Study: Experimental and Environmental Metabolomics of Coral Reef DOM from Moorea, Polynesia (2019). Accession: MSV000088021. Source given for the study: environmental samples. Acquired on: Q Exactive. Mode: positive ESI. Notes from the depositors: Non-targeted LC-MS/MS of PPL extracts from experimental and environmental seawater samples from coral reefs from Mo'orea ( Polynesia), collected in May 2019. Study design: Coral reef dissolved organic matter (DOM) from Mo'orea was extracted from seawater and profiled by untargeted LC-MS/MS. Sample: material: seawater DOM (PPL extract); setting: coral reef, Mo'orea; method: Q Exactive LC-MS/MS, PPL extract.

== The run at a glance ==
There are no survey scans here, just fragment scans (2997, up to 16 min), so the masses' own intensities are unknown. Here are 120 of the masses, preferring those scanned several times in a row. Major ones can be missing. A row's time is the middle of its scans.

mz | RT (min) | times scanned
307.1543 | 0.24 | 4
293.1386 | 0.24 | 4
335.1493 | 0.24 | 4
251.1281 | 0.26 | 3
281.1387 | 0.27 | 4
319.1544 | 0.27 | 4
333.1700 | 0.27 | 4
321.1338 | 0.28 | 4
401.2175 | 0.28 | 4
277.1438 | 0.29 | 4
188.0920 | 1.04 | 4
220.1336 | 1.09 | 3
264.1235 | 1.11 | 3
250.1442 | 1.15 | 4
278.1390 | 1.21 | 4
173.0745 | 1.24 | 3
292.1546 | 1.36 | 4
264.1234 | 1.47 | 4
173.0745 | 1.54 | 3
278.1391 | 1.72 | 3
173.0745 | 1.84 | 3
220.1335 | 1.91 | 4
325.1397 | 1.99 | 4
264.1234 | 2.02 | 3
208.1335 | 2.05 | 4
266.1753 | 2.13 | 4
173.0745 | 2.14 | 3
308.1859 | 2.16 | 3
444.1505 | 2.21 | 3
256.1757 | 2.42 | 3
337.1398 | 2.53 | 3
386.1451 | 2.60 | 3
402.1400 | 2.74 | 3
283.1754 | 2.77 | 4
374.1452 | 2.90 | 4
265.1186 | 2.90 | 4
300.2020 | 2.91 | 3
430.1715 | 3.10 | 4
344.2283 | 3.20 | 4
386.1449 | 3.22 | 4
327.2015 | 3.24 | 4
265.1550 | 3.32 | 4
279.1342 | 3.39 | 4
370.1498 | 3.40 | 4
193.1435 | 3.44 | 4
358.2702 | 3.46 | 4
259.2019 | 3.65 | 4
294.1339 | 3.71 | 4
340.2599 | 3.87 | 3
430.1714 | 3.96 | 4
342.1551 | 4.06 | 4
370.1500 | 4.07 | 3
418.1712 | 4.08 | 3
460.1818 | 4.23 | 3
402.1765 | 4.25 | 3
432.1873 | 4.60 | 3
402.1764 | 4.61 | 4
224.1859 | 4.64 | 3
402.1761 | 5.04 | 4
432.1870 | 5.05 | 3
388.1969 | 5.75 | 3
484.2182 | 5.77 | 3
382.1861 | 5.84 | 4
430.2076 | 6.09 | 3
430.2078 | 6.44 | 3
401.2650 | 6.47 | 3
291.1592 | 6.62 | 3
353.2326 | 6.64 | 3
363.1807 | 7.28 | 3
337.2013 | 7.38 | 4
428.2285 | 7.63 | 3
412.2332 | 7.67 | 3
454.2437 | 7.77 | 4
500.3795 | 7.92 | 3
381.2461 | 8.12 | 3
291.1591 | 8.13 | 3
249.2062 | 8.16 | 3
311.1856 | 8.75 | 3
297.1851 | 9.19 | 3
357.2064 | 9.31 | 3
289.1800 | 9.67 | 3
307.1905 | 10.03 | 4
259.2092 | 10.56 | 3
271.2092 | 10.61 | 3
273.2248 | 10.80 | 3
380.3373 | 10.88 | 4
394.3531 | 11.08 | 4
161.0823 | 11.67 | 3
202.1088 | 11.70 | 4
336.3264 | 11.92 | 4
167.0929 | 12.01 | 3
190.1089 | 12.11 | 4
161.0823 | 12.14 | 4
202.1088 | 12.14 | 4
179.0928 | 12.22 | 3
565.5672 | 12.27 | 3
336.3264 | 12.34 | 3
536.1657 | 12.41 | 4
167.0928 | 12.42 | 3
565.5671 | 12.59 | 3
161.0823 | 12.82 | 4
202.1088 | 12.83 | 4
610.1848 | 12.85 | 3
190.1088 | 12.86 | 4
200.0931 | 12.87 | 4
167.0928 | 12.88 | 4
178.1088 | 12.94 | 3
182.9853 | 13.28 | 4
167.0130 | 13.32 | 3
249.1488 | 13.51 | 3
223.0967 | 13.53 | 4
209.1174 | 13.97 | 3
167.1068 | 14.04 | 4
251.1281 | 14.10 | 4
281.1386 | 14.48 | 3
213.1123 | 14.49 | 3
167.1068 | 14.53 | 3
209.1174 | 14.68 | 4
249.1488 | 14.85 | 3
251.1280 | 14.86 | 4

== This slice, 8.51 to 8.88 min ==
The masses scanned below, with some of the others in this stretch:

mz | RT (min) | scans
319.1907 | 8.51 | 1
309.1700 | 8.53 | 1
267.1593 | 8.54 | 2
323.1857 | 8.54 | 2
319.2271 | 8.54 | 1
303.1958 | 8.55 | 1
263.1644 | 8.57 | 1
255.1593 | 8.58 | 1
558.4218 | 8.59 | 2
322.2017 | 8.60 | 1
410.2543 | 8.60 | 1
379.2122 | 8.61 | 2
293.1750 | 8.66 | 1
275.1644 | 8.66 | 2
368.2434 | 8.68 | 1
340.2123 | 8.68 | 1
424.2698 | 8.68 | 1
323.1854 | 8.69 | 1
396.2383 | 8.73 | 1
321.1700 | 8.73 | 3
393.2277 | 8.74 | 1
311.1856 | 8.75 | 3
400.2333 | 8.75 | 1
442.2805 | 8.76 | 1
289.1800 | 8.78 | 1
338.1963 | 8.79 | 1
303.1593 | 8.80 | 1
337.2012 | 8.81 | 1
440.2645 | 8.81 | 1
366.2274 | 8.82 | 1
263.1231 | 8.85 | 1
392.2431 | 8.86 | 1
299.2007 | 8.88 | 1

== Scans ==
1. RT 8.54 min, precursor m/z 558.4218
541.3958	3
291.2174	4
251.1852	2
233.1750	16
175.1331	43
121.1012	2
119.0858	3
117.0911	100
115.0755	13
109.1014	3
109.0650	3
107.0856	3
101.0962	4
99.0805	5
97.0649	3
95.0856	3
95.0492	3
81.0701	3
[M+NH4]+ of C27H56O10; best candidate, uncertain: PPG (9), CC(O)COC(C)COC(C)COC(C)COC(C)COC(C)COC(C)COC(C)COC(C)CO. Likely class: Organooxygen compounds.
Assigned peaks: 233.1750 = C12H25O4+; 175.1331 = C9H19O3+; 117.0911 = C6H13O2+; 115.0755 = C6H11O2+; 99.0805 = C6H11O+
Candidates for C27H56O10 [M+NH4]+, with the chance of each: PPG (9), CC(O)COC(C)COC(C)COC(C)COC(C)COC(C)COC(C)COC(C)COC(C)CO, p=65%; not listed, p=35%

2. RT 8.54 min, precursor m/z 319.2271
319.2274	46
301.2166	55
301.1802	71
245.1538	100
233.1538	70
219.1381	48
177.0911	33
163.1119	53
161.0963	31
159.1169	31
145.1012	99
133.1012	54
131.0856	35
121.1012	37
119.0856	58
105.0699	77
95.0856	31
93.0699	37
Ion formula C20H31O3+; adduct and structure open.
Assigned peaks: 319.2274 = precursor; 301.2166 = C20H29O2+ (H2O lost); 245.1538 = C16H21O2+ (C4H10O lost); 233.1538 = C15H21O2+ (C5H10O lost); 219.1381 = C14H19O2+; 177.0911 = C11H13O2+; 163.1119 = C11H15O+; 161.0963 = C11H13O+; 159.1169 = C12H15+; 131.0856 = C10H11+; 119.0856 = C9H11+; 105.0699 = C8H9+; 95.0856 = C7H11+; 93.0699 = C7H9+

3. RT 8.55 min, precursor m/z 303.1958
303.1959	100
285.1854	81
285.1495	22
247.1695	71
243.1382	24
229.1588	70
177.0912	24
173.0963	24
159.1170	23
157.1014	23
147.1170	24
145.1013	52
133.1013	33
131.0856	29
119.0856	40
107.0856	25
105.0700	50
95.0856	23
Ion formula C19H27O3+; adduct and structure open.
Assigned peaks: 303.1959 = precursor; 285.1854 = C19H25O2+ (H2O lost); 247.1695 = C16H23O2+ (C3H4O lost); 243.1382 = C16H19O2+ (C3H8O lost); 229.1588 = C16H21O+ (C3H6O2 lost); 177.0912 = C11H13O2+; 173.0963 = C12H13O+; 159.1170 = C12H15+; 157.1014 = C12H13+; 147.1170 = C11H15+; 131.0856 = C10H11+; 119.0856 = C9H11+; 107.0856 = C8H11+; 105.0700 = C8H9+; 95.0856 = C7H11+

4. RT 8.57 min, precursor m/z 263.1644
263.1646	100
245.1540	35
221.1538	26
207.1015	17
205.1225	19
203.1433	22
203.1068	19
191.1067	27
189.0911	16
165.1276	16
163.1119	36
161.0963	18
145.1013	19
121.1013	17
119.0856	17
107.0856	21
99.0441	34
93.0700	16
Ion formula C16H23O3+; adduct and structure open.
Assigned peaks: 263.1646 = precursor; 245.1540 = C16H21O2+ (H2O lost); 221.1538 = C14H21O2+ (C2H2O lost); 207.1015 = C12H15O3+ (C4H8 lost); 205.1225 = C13H17O2+ (C3H6O lost); 203.1433 = C14H19O+ (C2H4O2 lost); 203.1068 = C13H15O2+ (C3H8O lost); 191.1067 = C12H15O2+ (C4H8O lost); 189.0911 = C12H13O2+ (C4H10O lost); 165.1276 = C11H17O+ (C5H6O2 lost); 163.1119 = C11H15O+; 161.0963 = C11H13O+; 119.0856 = C9H11+; 107.0856 = C8H11+; 99.0441 = C5H7O2+; 93.0700 = C7H9+

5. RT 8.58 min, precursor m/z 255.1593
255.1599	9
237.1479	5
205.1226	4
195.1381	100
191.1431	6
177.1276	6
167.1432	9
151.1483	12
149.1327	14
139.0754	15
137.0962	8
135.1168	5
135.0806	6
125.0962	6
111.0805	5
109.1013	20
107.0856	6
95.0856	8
Ion formula C14H23O4+; adduct and structure open.
Assigned peaks: 255.1599 = precursor; 237.1479 = C14H21O3+ (H2O lost); 205.1226 = C13H17O2+; 195.1381 = C12H19O2+ (C2H4O2 lost); 191.1431 = C13H19O+ (CH2O2 + H2O lost); 177.1276 = C12H17O+ (C2H6O3 lost); 167.1432 = C11H19O+ (C3H4O3 lost); 151.1483 = C11H19+; 149.1327 = C11H17+; 139.0754 = C8H11O2+; 137.0962 = C9H13O+; 135.1168 = C10H15+; 135.0806 = C9H11O+; 125.0962 = C8H13O+; 111.0805 = C7H11O+; 109.1013 = C8H13+; 107.0856 = C8H11+; 95.0856 = C7H11+

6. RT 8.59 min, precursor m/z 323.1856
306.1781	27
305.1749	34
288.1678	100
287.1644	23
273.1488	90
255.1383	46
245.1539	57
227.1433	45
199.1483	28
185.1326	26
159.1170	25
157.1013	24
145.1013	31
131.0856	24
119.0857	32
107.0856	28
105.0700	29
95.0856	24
Likely formula C18H26O5 ([M+H]+, ion C18H27O5+).
Assigned peaks: 305.1749 = C18H25O4+ (H2O lost); 287.1644 = C18H23O3+ (2 H2O lost); 273.1488 = C17H21O3+; 255.1383 = C17H19O2+; 245.1539 = C16H21O2+ (C2H6O3 lost); 227.1433 = C16H19O+; 199.1483 = C15H19+; 185.1326 = C14H17+; 159.1170 = C12H15+; 157.1013 = C12H13+; 131.0856 = C10H11+; 119.0857 = C9H11+; 107.0856 = C8H11+; 105.0700 = C8H9+; 95.0856 = C7H11+

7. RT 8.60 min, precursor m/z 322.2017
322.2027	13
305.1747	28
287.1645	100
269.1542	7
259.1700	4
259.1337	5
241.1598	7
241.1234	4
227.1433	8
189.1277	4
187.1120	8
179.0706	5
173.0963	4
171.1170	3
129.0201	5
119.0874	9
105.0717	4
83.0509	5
Likely formula C18H24O4 ([M+NH4]+, ion C18H28NO4+).
Assigned peaks: 322.2027 = precursor; 305.1747 = C18H25O4+ (NH3 lost); 287.1645 = C18H23O3+ (H2O + NH3 lost); 269.1542 = C18H21O2+ (2 H2O + NH3 lost); 259.1700 = C17H23O2+ (CH5NO2 lost); 259.1337 = C16H19O3+; 241.1598 = C17H21O+; 227.1433 = C16H19O+; 189.1277 = C13H17O+; 187.1120 = C13H15O+; 179.0706 = C10H11O3+
Candidates for C18H24O4 [M+NH4]+, with the chance of each: CC1=CC(=O)C(C)(CCC(=O)O)C2C3CC4CC12CC4(C)O3, p=14%; CC(C=CC1(O)C(C)=C(C2CC2)C(=O)CC1(C)C)=CC(=O)O, p=13%; C=CCC1=C(C)C(O)(C=CC(C)=CC(=O)O)C(C)(C)CC1=O, p=6%; CC12CCC34CC3(CC(=O)O)C(=O)CCC4C1(C)CCC2=O, p=6%; not listed, p=61%

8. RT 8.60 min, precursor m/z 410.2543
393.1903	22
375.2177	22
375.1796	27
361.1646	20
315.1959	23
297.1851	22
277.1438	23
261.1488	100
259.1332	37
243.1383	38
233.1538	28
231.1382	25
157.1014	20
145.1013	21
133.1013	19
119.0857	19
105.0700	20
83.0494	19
Likely formula C22H32O6 ([M+NH4]+, ion C22H36NO6+).
Assigned peaks: 375.2177 = C22H31O5+ (H2O + NH3 lost); 315.1959 = C20H27O3+; 297.1851 = C20H25O2+; 277.1438 = C16H21O4+; 261.1488 = C16H21O3+; 233.1538 = C15H21O2+; 231.1382 = C15H19O2+; 157.1014 = C12H13+; 119.0857 = C9H11+; 105.0700 = C8H9+; 83.0494 = C5H7O+

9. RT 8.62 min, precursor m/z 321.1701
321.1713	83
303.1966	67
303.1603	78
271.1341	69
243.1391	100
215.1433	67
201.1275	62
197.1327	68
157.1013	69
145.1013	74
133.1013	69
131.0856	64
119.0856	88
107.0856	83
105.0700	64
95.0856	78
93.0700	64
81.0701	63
Likely formula C18H24O5 ([M+H]+, ion C18H25O5+).
Assigned peaks: 321.1713 = precursor; 303.1603 = C18H23O4+ (H2O lost); 271.1341 = C17H19O3+; 243.1391 = C16H19O2+ (C2H6O3 lost); 215.1433 = C15H19O+; 201.1275 = C14H17O+; 197.1327 = C15H17+; 157.1013 = C12H13+; 131.0856 = C10H11+; 119.0856 = C9H11+; 107.0856 = C8H11+; 105.0700 = C8H9+; 95.0856 = C7H11+; 93.0700 = C7H9+; 81.0701 = C6H9+

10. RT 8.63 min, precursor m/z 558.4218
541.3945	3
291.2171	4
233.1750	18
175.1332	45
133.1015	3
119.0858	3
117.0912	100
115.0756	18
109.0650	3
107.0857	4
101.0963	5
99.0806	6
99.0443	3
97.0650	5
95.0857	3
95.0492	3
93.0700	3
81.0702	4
[M+NH4]+ of C27H56O10; best candidate, uncertain: PPG (9), CC(O)COC(C)COC(C)COC(C)COC(C)COC(C)COC(C)COC(C)COC(C)CO. Likely class: Organooxygen compounds.
Assigned peaks: 291.2171 = C15H31O5+; 233.1750 = C12H25O4+; 175.1332 = C9H19O3+; 117.0912 = C6H13O2+; 115.0756 = C6H11O2+; 107.0857 = C8H11+; 101.0963 = C6H13O+; 99.0806 = C6H11O+; 97.0650 = C6H9O+; 81.0702 = C6H9+
Candidates for C27H56O10 [M+NH4]+, with the chance of each: PPG (9), CC(O)COC(C)COC(C)COC(C)COC(C)COC(C)COC(C)COC(C)COC(C)CO, p=65%; not listed, p=35%

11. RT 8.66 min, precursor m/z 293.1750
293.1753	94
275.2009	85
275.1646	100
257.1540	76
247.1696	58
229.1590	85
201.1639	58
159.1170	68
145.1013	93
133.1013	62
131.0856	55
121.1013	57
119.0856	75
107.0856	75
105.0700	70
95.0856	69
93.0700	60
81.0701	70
Level 3: related to the [M+H]+ ion of Verrucarol, CC1=CC2OC3CC(O)C(C)(C2(CO)CC1)C31CO1, with +C2H2 (+26.0157 Da). (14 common, 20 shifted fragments) That gives C17H24O4 ([M+H]+). The formula is firmer than the structure.
Assigned peaks: 293.1753 = precursor; 275.1646 = C17H23O3+ (H2O lost); 257.1540 = C17H21O2+ (2 H2O lost); 229.1590 = C16H21O+ (CH2O2 + H2O lost); 201.1639 = C15H21+ (C2H4O4 lost); 159.1170 = C12H15+; 131.0856 = C10H11+; 119.0856 = C9H11+; 107.0856 = C8H11+; 105.0700 = C8H9+; 95.0856 = C7H11+; 93.0700 = C7H9+; 81.0701 = C6H9+

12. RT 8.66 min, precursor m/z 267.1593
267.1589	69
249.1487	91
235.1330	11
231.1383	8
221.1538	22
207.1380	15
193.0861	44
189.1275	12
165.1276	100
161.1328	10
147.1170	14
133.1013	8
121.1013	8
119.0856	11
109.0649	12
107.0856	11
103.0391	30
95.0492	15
Ion formula C15H23O4+; adduct and structure open.
Assigned peaks: 267.1589 = precursor; 249.1487 = C15H21O3+ (H2O lost); 235.1330 = C14H19O3+ (CH4O lost); 231.1383 = C15H19O2+ (2 H2O lost); 221.1538 = C14H21O2+ (CH2O2 lost); 207.1380 = C13H19O2+ (C2H4O2 lost); 193.0861 = C11H13O3+ (C4H10O lost); 189.1275 = C13H17O+ (C2H6O3 lost); 165.1276 = C11H17O+; 161.1328 = C12H17+; 147.1170 = C11H15+; 119.0856 = C9H11+; 109.0649 = C7H9O+; 107.0856 = C8H11+; 103.0391 = C4H7O3+; 95.0492 = C6H7O+

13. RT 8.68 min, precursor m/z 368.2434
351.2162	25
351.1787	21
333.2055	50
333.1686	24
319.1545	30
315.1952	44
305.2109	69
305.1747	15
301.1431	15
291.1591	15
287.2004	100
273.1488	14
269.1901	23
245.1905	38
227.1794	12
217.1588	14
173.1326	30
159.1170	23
Ion formula C20H34NO5+; adduct and structure open.
Assigned peaks: 351.2162 = C20H31O5+ (NH3 lost); 333.2055 = C20H29O4+ (H2O + NH3 lost); 315.1952 = C20H27O3+ (2 H2O + NH3 lost); 305.2109 = C19H29O3+ (CH5NO2 lost); 305.1747 = C18H25O4+; 291.1591 = C17H23O4+; 287.2004 = C19H27O2+; 273.1488 = C17H21O3+; 269.1901 = C19H25O+; 245.1905 = C17H25O+; 227.1794 = C17H23+; 217.1588 = C15H21O+; 173.1326 = C13H17+; 159.1170 = C12H15+

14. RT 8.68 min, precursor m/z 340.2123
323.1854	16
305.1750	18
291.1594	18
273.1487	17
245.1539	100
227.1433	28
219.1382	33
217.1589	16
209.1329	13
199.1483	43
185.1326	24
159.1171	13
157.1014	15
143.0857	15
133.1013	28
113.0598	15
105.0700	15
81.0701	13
Likely formula C18H26O5 ([M+NH4]+, ion C18H30NO5+).
Assigned peaks: 323.1854 = C18H27O5+ (NH3 lost); 305.1750 = C18H25O4+ (H2O + NH3 lost); 291.1594 = C17H23O4+; 273.1487 = C17H21O3+; 245.1539 = C16H21O2+; 227.1433 = C16H19O+; 219.1382 = C14H19O2+; 217.1589 = C15H21O+; 209.1329 = C16H17+; 199.1483 = C15H19+; 185.1326 = C14H17+; 159.1171 = C12H15+; 157.1014 = C12H13+; 143.0857 = C11H11+; 113.0598 = C6H9O2+; 105.0700 = C8H9+; 81.0701 = C6H9+

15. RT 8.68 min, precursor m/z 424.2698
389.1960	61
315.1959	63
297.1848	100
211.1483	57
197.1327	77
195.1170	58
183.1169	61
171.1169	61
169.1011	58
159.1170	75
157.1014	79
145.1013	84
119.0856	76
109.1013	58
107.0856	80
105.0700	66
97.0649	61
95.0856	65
Likely formula C23H34O6 ([M+NH4]+, ion C23H38NO6+).
Assigned peaks: 315.1959 = C20H27O3+; 297.1848 = C20H25O2+; 211.1483 = C16H19+; 197.1327 = C15H17+; 195.1170 = C15H15+; 183.1169 = C14H15+; 171.1169 = C13H15+; 169.1011 = C13H13+; 159.1170 = C12H15+; 157.1014 = C12H13+; 119.0856 = C9H11+; 109.1013 = C8H13+; 107.0856 = C8H11+; 105.0700 = C8H9+; 97.0649 = C6H9O+; 95.0856 = C7H11+

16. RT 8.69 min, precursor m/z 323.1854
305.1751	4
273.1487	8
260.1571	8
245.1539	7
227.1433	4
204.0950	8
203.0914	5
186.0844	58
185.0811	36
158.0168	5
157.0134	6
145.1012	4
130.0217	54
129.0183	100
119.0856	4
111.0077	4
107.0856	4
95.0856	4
Likely formula C18H26O5 ([M+H]+, ion C18H27O5+).
Assigned peaks: 305.1751 = C18H25O4+ (H2O lost); 273.1487 = C17H21O3+; 245.1539 = C16H21O2+ (C2H6O3 lost); 227.1433 = C16H19O+; 203.0914 = C9H15O5+; 185.0811 = C9H13O4+; 157.0134 = C6H5O5+; 129.0183 = C5H5O4+

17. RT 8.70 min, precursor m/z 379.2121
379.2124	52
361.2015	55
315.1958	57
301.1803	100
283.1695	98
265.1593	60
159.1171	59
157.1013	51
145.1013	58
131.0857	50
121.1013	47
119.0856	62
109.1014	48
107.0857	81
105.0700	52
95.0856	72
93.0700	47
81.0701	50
Likely formula C21H30O6 ([M+H]+, ion C21H31O6+).
Assigned peaks: 379.2124 = precursor; 361.2015 = C21H29O5+ (H2O lost); 315.1958 = C20H27O3+ (CH2O2 + H2O lost); 301.1803 = C19H25O3+ (C2H6O3 lost); 283.1695 = C19H23O2+; 265.1593 = C19H21O+; 159.1171 = C12H15+; 157.1013 = C12H13+; 131.0857 = C10H11+; 119.0856 = C9H11+; 109.1014 = C8H13+; 107.0857 = C8H11+; 105.0700 = C8H9+; 95.0856 = C7H11+; 93.0700 = C7H9+; 81.0701 = C6H9+

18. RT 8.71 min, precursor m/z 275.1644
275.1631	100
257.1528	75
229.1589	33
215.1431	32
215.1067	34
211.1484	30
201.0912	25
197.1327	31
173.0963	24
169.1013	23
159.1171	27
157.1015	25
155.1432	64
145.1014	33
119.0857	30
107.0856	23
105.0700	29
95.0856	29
Ion formula C17H23O3+; adduct and structure open.
Assigned peaks: 275.1631 = precursor; 229.1589 = C16H21O+ (CH2O2 lost); 215.1431 = C15H19O+ (C2H4O2 lost); 215.1067 = C14H15O2+ (C3H8O lost); 211.1484 = C16H19+ (CH2O2 + H2O lost); 201.0912 = C13H13O2+ (C4H10O lost); 197.1327 = C15H17+ (C2H6O3 lost); 173.0963 = C12H13O+; 169.1013 = C13H13+; 159.1171 = C12H15+; 157.1015 = C12H13+; 155.1432 = C10H19O+; 119.0857 = C9H11+; 107.0856 = C8H11+; 105.0700 = C8H9+; 95.0856 = C7H11+

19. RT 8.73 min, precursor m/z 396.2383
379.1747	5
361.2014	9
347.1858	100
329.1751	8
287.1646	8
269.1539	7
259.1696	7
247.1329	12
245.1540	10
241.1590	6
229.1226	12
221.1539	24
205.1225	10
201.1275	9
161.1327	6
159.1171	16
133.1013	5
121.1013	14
Likely formula C21H30O6 ([M+NH4]+, ion C21H34NO6+).
Assigned peaks: 361.2014 = C21H29O5+ (H2O + NH3 lost); 347.1858 = C20H27O5+; 329.1751 = C20H25O4+; 287.1646 = C18H23O3+; 269.1539 = C18H21O2+; 259.1696 = C17H23O2+; 247.1329 = C15H19O3+; 245.1540 = C16H21O2+; 221.1539 = C14H21O2+; 205.1225 = C13H17O2+; 201.1275 = C14H17O+; 161.1327 = C12H17+; 159.1171 = C12H15+

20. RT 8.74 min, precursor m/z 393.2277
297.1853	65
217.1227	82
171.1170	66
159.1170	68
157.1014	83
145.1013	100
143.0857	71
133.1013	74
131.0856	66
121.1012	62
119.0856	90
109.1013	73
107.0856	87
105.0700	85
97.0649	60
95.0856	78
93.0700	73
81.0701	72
Likely formula C22H32O6 ([M+H]+, ion C22H33O6+).
Assigned peaks: 297.1853 = C20H25O2+; 217.1227 = C14H17O2+; 171.1170 = C13H15+; 159.1170 = C12H15+; 157.1014 = C12H13+; 143.0857 = C11H11+; 131.0856 = C10H11+; 119.0856 = C9H11+; 109.1013 = C8H13+; 107.0856 = C8H11+; 105.0700 = C8H9+; 97.0649 = C6H9O+; 95.0856 = C7H11+; 93.0700 = C7H9+; 81.0701 = C6H9+

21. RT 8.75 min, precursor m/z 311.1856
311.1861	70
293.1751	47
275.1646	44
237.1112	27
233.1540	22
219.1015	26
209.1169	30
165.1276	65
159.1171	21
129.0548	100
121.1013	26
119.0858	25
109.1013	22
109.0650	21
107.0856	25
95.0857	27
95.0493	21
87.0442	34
Ion formula C17H27O5+; adduct and structure open.
Assigned peaks: 311.1861 = precursor; 293.1751 = C17H25O4+ (H2O lost); 275.1646 = C17H23O3+ (2 H2O lost); 233.1540 = C15H21O2+ (C2H6O3 lost); 209.1169 = C12H17O3+; 165.1276 = C11H17O+; 159.1171 = C12H15+; 129.0548 = C6H9O3+; 119.0858 = C9H11+; 109.1013 = C8H13+; 109.0650 = C7H9O+; 107.0856 = C8H11+; 95.0857 = C7H11+; 95.0493 = C6H7O+; 87.0442 = C4H7O2+

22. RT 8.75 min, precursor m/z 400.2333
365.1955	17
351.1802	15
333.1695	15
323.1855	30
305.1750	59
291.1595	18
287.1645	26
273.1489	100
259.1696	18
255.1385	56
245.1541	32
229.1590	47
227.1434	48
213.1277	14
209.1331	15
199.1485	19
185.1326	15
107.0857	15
Likely formula C20H30O7 ([M+NH4]+, ion C20H34NO7+).
Assigned peaks: 365.1955 = C20H29O6+ (H2O + NH3 lost); 351.1802 = C19H27O6+; 333.1695 = C19H25O5+; 323.1855 = C18H27O5+ (C2H7NO2 lost); 305.1750 = C18H25O4+; 291.1595 = C17H23O4+; 287.1645 = C18H23O3+; 273.1489 = C17H21O3+; 259.1696 = C17H23O2+; 255.1385 = C17H19O2+; 213.1277 = C15H17O+; 209.1331 = C16H17+; 199.1485 = C15H19+; 185.1326 = C14H17+; 107.0857 = C8H11+

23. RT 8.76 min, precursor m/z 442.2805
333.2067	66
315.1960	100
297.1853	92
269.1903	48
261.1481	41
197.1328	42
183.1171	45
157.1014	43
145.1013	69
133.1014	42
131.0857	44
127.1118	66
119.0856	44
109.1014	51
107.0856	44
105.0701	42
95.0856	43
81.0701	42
Likely formula C23H36O7 ([M+NH4]+, ion C23H40NO7+).
Assigned peaks: 333.2067 = C20H29O4+; 315.1960 = C20H27O3+; 297.1853 = C20H25O2+; 197.1328 = C15H17+; 183.1171 = C14H15+; 157.1014 = C12H13+; 131.0857 = C10H11+; 127.1118 = C8H15O+; 119.0856 = C9H11+; 109.1014 = C8H13+; 107.0856 = C8H11+; 105.0701 = C8H9+; 95.0856 = C7H11+; 81.0701 = C6H9+

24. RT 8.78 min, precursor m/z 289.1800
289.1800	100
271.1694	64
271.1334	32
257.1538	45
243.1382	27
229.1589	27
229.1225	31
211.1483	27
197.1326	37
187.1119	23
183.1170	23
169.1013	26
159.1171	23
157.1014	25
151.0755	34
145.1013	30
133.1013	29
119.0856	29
Ion formula C18H25O3+; adduct and structure open.
Assigned peaks: 289.1800 = precursor; 271.1694 = C18H23O2+ (H2O lost); 257.1538 = C17H21O2+ (CH4O lost); 243.1382 = C16H19O2+ (C2H6O lost); 229.1589 = C16H21O+ (C2H4O2 lost); 229.1225 = C15H17O2+ (C3H8O lost); 211.1483 = C16H19+ (C2H6O3 lost); 197.1326 = C15H17+ (C3H8O3 lost); 187.1119 = C13H15O+; 183.1170 = C14H15+; 169.1013 = C13H13+; 159.1171 = C12H15+; 157.1014 = C12H13+; 151.0755 = C9H11O2+; 119.0856 = C9H11+

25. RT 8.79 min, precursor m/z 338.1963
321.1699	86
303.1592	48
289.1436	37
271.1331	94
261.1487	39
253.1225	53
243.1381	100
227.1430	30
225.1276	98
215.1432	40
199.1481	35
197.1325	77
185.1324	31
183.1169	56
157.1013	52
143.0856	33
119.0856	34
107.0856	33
Likely formula C18H24O5 ([M+NH4]+, ion C18H28NO5+).
Assigned peaks: 321.1699 = C18H25O5+ (NH3 lost); 303.1592 = C18H23O4+ (H2O + NH3 lost); 289.1436 = C17H21O4+; 271.1331 = C17H19O3+; 261.1487 = C16H21O3+ (C2H7NO2 lost); 253.1225 = C17H17O2+; 243.1381 = C16H19O2+; 227.1430 = C16H19O+; 225.1276 = C16H17O+; 215.1432 = C15H19O+; 199.1481 = C15H19+; 197.1325 = C15H17+; 185.1324 = C14H17+; 183.1169 = C14H15+; 157.1013 = C12H13+; 143.0856 = C11H11+; 119.0856 = C9H11+; 107.0856 = C8H11+

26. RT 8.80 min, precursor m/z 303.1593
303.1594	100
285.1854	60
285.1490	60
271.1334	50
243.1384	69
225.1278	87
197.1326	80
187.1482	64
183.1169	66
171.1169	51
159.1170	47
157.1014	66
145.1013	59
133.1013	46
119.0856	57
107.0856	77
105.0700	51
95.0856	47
Comes out with scan 25, and together they fit one molecule, C18H24O5, as [M+NH4]+ there and [M+H-H2O]+ here. So this ion is probably C18H23O4+.
Assigned peaks: 303.1594 = precursor; 285.1490 = C18H21O3+ (H2O lost); 271.1334 = C17H19O3+ (CH4O lost); 243.1384 = C16H19O2+ (C2H4O2 lost); 225.1278 = C16H17O+ (C2H6O3 lost); 197.1326 = C15H17+; 187.1482 = C14H19+; 183.1169 = C14H15+; 171.1169 = C13H15+; 159.1170 = C12H15+; 157.1014 = C12H13+; 119.0856 = C9H11+; 107.0856 = C8H11+; 105.0700 = C8H9+; 95.0856 = C7H11+

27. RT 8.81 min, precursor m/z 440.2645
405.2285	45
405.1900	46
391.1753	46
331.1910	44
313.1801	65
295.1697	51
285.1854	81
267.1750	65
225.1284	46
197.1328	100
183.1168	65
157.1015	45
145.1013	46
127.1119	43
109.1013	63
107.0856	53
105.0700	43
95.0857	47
Likely formula C23H34O7 ([M+NH4]+, ion C23H38NO7+).
Assigned peaks: 405.2285 = C23H33O6+ (H2O + NH3 lost); 331.1910 = C20H27O4+; 313.1801 = C20H25O3+; 295.1697 = C20H23O2+; 225.1284 = C16H17O+; 197.1328 = C15H17+; 183.1168 = C14H15+; 157.1015 = C12H13+; 127.1119 = C8H15O+; 109.1013 = C8H13+; 107.0856 = C8H11+; 105.0700 = C8H9+; 95.0857 = C7H11+

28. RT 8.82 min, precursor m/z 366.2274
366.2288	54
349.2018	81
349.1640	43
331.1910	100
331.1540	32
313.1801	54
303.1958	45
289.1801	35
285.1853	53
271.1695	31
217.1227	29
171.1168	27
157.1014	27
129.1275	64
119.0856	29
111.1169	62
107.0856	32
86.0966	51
Ion formula C20H32NO5+; adduct and structure open.
Assigned peaks: 366.2288 = precursor; 349.2018 = C20H29O5+ (NH3 lost); 331.1910 = C20H27O4+ (H2O + NH3 lost); 313.1801 = C20H25O3+ (2 H2O + NH3 lost); 303.1958 = C19H27O3+ (CH5NO2 lost); 289.1801 = C18H25O3+ (C2H7NO2 lost); 285.1853 = C19H25O2+; 271.1695 = C18H23O2+; 217.1227 = C14H17O2+; 171.1168 = C13H15+; 157.1014 = C12H13+; 129.1275 = C8H17O+; 119.0856 = C9H11+; 111.1169 = C8H15+; 107.0856 = C8H11+

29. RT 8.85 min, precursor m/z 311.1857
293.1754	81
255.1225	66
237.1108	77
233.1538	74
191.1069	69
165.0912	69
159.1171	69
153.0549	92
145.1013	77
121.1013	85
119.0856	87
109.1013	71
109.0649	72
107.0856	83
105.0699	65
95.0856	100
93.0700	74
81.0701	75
Ion formula C17H27O5+; adduct and structure open. A better scan would help confirm this.
Assigned peaks: 293.1754 = C17H25O4+ (H2O lost); 255.1225 = C13H19O5+ (C4H8 lost); 233.1538 = C15H21O2+ (C2H6O3 lost); 191.1069 = C12H15O2+; 165.0912 = C10H13O2+; 159.1171 = C12H15+; 153.0549 = C8H9O3+; 119.0856 = C9H11+; 109.1013 = C8H13+; 109.0649 = C7H9O+; 107.0856 = C8H11+; 105.0699 = C8H9+; 95.0856 = C7H11+; 93.0700 = C7H9+; 81.0701 = C6H9+

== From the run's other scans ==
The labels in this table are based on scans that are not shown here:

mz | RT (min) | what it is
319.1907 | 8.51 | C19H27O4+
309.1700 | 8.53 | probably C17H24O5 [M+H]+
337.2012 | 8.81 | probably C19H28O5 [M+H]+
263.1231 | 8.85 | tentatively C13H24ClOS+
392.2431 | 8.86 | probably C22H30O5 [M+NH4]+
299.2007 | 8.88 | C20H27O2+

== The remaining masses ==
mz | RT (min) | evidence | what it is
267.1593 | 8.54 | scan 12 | C15H23O4+
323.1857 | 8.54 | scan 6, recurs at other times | probably C18H26O5 [M+H]+ (perhaps background, or a peak's tail)
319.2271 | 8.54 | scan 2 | C20H31O3+
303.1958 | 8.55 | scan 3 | C19H27O3+
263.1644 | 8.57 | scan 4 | C16H23O3+
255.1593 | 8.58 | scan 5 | C14H23O4+
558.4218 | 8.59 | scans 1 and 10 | tentatively PPG (9), C27H56O10 [M+NH4]+, usually a lab contaminant
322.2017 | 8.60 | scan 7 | probably C18H24O4 [M+NH4]+
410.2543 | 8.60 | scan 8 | probably C22H32O6 [M+NH4]+
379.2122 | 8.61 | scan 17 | probably C21H30O6 [M+H]+
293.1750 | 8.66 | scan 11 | probably C17H24O4 [M+H]+
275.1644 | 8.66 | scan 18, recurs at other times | C17H23O3+ (perhaps background, or a peak's tail)
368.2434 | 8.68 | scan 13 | C20H34NO5+
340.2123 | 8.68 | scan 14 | probably C18H26O5 [M+NH4]+
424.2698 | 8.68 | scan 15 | probably C23H34O6 [M+NH4]+
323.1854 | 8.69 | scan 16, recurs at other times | probably C18H26O5 [M+H]+ (perhaps background, or a peak's tail)
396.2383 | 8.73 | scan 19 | probably C21H30O6 [M+NH4]+
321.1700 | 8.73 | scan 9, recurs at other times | probably C18H24O5 [M+H]+ (perhaps background, or a peak's tail)
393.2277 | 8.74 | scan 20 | probably C22H32O6 [M+H]+
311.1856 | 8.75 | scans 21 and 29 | C17H27O5+
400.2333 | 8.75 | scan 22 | probably C20H30O7 [M+NH4]+
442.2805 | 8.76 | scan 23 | probably C23H36O7 [M+NH4]+
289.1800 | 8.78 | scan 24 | C18H25O3+
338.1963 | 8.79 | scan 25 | probably C18H24O5 [M+NH4]+
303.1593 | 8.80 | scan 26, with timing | probably [M+H-H2O]+ of the molecule that gives 338.1963 (C18H24O5)
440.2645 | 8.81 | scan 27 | probably C23H34O7 [M+NH4]+
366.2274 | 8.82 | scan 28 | C20H32NO5+

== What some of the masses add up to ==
- At 8.79 min, 2 masses probably come from one molecule, C18H24O5: 338.1963 [M+NH4]+ and 303.1593 [M+H-H2O]+.